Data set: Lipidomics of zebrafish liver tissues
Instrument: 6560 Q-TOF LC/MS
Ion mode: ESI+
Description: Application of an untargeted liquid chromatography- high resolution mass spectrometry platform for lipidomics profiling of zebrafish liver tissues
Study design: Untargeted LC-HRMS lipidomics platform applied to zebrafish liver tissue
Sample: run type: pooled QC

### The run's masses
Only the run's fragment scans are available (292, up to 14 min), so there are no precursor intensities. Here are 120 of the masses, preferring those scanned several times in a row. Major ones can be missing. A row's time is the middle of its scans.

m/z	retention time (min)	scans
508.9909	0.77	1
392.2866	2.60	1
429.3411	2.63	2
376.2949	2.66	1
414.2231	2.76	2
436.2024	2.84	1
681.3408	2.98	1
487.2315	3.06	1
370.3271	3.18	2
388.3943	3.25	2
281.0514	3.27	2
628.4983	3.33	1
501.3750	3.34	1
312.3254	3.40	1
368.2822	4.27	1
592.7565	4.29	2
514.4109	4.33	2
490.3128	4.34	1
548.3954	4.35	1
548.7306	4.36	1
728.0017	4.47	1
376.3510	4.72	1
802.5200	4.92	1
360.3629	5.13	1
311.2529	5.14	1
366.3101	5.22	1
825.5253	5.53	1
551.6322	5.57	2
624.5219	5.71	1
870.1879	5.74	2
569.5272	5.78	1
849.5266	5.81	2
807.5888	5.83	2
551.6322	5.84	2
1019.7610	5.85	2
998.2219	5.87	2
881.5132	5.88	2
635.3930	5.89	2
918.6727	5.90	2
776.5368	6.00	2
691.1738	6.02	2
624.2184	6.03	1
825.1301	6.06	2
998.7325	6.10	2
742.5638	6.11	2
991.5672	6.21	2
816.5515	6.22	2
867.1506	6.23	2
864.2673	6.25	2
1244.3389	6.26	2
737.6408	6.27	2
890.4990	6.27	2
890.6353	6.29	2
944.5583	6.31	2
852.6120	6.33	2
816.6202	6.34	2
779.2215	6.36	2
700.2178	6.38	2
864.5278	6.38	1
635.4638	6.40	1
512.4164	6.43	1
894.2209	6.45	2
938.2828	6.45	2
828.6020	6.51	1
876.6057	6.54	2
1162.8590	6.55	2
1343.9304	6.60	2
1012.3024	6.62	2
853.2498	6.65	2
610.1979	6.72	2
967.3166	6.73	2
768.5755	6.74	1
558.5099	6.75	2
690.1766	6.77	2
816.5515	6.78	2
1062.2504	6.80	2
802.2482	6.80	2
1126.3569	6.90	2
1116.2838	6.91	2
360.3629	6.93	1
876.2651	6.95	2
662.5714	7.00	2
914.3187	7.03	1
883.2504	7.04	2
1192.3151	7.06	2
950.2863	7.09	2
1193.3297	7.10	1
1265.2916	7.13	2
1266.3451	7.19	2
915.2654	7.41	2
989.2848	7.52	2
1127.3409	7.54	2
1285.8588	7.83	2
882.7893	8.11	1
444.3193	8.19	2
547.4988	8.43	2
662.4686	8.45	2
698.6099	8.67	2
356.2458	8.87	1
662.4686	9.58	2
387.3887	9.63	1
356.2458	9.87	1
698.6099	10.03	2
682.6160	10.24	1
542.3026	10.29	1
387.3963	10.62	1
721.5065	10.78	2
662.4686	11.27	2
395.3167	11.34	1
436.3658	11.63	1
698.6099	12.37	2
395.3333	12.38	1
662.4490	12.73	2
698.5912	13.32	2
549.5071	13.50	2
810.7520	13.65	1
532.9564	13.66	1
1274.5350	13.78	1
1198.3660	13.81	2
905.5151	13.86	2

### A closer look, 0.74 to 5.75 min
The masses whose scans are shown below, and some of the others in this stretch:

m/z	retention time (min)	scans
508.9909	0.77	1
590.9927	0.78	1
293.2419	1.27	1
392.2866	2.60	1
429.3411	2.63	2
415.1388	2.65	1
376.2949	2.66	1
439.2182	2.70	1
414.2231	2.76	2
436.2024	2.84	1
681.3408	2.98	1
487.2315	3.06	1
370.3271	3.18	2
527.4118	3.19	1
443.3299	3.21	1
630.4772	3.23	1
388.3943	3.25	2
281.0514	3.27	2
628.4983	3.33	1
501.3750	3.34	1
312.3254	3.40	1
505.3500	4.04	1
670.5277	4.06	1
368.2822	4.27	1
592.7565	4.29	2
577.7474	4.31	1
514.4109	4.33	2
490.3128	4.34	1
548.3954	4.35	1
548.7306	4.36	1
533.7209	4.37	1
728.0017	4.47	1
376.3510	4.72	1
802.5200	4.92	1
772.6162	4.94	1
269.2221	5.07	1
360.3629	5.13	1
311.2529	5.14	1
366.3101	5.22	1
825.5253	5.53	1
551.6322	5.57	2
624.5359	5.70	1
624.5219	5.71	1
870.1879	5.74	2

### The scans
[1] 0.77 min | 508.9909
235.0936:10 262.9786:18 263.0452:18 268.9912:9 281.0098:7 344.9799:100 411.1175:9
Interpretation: Best ion formula, uncertain: C10H16N4O14P3+.
Candidates for C10H15N4O14P3 [M+H]+, with the chance of each: 0.21 Inosine triphosphate, O=c1nc[nH]c2c1ncn2C1OC(COP(=O)(O)OP(=O)(O)OP(=O)(O)O)C(O)C1O; 0.79 other

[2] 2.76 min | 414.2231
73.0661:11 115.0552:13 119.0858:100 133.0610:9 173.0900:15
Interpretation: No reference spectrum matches. No confident formula. Small ions: 119.0858 C9H11+, 115.0552 C9H7+.

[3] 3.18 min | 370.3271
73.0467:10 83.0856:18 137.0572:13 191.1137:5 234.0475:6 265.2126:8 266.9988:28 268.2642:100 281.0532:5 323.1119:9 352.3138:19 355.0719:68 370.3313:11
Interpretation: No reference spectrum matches. No confident formula. Losses from the precursor: H2O to 352.3138. Small ions: 83.0856 C6H11+.

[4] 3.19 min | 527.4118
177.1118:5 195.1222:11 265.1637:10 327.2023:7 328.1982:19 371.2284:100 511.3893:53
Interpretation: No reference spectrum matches. Tentative formulas, best first: C29H55N2O6+, score 0.09.

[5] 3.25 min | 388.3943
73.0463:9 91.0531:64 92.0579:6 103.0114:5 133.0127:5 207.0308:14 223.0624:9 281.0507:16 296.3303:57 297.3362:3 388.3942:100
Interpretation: [M]+ of C27H50N: N-Benzyldimethylstearyl ammonium, CCCCCCCCCCCCCCCCCC[N+](C)(C)Cc1ccccc1, or an isomer much like it.

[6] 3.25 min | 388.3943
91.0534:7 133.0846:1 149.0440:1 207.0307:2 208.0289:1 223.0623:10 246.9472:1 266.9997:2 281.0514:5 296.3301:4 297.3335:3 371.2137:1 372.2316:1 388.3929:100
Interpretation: The ion is C27H50N+. This scan alone may not settle the call.

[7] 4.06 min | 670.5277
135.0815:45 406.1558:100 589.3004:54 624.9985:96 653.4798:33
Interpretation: Best ion formula, uncertain: C38H72NO8+. This scan alone may not settle the call.

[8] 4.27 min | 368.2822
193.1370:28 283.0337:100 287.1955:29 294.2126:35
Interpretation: Best ion formula, uncertain: C21H38NO4+. Some main peaks are unassigned, so the spectrum may be mixed.

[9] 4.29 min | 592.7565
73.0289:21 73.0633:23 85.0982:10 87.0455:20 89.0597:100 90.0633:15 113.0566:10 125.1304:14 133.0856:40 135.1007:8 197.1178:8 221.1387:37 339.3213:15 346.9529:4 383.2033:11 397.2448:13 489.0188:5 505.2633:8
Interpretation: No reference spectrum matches. No confident formula. Small ions: 135.1007 C6H15O3+, 89.0597 C4H9O2+, 73.0289 C3H5O2+.

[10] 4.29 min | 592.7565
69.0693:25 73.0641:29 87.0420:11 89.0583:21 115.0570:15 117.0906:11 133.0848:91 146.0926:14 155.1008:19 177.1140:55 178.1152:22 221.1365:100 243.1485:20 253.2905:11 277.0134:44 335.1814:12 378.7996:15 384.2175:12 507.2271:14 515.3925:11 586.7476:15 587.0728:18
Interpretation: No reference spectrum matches. No confident formula. Small ions: 69.0693 C5H9+.

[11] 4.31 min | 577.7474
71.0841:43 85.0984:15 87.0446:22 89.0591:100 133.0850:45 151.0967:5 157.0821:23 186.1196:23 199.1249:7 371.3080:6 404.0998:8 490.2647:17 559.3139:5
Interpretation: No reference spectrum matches. No confident formula. Small ions: 89.0591 C4H9O2+, 87.0446 C4H7O2+.

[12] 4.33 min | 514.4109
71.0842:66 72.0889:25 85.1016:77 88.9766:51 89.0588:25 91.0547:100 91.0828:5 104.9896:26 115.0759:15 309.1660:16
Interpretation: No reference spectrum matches. No confident formula. Small ions: 115.0759 C6H11O2+, 91.0547 C7H7+, 89.0588 C4H9O2+, 85.1016 C6H13+.

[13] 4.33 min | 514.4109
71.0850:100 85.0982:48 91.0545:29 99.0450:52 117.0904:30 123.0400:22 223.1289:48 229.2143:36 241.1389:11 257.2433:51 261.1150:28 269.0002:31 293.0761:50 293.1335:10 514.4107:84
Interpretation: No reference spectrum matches. No confident formula. Small ions: 99.0450 C5H7O2+, 91.0545 C7H7+, 71.0850 C5H11+.

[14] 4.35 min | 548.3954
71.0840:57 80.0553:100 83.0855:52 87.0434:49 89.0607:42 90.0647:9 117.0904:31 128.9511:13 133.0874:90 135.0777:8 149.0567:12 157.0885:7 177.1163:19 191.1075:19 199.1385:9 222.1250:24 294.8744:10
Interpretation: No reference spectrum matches. No confident formula. Small ions: 87.0434 C4H7O2+, 83.0855 C6H11+.

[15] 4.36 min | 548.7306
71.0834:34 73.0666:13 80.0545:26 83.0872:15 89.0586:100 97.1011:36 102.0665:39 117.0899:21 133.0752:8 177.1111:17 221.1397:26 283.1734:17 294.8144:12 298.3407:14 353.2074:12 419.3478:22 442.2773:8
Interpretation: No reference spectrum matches. No confident formula. Small ions: 133.0752 C8H9N2+, 97.1011 C7H13+, 89.0586 C4H9O2+.

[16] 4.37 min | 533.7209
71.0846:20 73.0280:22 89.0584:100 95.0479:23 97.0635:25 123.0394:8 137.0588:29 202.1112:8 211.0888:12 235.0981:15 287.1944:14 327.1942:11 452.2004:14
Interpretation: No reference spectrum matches. No confident formula. Small ions: 73.0280 C3H5O2+, 71.0846 C5H11+.

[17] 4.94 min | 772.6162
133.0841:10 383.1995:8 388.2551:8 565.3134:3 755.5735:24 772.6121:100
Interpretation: Best ion formula, uncertain: C40H86NO12+. This scan alone may not settle the call.

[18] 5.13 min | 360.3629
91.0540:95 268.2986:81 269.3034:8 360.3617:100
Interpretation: [M]+ of C25H46N: Cetalkonium, CCCCCCCCCCCCCCCC[N+](C)(C)Cc1ccccc1, or an isomer much like it. Class: Benzene and substituted derivatives.

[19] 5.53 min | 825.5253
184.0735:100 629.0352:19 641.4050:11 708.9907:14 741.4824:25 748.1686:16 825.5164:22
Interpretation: Best ion formula, uncertain: C46H76NNaO8P+. The selected precursor is its M+1 isotope peak.

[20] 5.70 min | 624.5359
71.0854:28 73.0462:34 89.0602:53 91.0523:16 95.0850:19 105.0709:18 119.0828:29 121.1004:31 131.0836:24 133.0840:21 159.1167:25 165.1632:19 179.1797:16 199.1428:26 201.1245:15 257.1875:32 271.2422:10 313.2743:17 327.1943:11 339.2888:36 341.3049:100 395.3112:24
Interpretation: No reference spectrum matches. No confident formula. Small ions: 159.1167 C12H15+, 121.1004 C9H13+, 95.0850 C7H11+, 89.0602 C4H9O2+, 71.0854 C5H11+.

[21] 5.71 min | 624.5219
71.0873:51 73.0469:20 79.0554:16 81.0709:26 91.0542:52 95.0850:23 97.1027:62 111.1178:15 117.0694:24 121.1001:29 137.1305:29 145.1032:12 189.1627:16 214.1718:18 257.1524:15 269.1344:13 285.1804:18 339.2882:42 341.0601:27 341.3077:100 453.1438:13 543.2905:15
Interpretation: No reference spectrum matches. No confident formula. Small ions: 117.0694 C9H9+, 111.1178 C8H15+, 95.0850 C7H11+, 91.0542 C7H7+, 81.0709 C6H9+.

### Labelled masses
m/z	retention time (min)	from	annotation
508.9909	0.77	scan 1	tentatively C10H16N4O14P3+
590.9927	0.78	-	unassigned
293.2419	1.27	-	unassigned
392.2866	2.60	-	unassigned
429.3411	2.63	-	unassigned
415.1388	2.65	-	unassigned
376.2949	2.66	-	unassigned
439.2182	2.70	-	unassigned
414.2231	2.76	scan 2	unassigned
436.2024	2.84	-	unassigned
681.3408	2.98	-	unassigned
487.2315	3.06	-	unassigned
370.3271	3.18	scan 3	unassigned
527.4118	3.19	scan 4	unassigned
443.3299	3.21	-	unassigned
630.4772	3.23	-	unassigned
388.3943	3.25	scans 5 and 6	N-Benzyldimethylstearyl ammonium or an isomer, C27H50N [M]+, usually a lab contaminant
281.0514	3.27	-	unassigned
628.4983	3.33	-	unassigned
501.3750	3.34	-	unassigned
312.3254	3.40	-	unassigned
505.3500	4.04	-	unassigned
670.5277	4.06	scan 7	tentatively C38H72NO8+
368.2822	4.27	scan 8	tentatively C21H38NO4+ (the spectrum may be mixed)
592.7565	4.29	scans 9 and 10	unassigned
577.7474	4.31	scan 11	unassigned
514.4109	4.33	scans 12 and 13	unassigned
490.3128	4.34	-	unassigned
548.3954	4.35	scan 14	unassigned
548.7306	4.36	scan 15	unassigned
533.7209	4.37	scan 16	unassigned
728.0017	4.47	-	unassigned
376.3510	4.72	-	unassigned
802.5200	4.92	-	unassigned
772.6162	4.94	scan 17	tentatively C40H86NO12+
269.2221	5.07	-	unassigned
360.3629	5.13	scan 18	Cetalkonium or an isomer, C25H46N [M]+, usually a lab contaminant
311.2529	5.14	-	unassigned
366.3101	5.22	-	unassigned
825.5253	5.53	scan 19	perhaps an isotope peak of C46H76NNaO8P+
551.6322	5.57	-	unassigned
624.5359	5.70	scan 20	unassigned
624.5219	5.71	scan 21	unassigned
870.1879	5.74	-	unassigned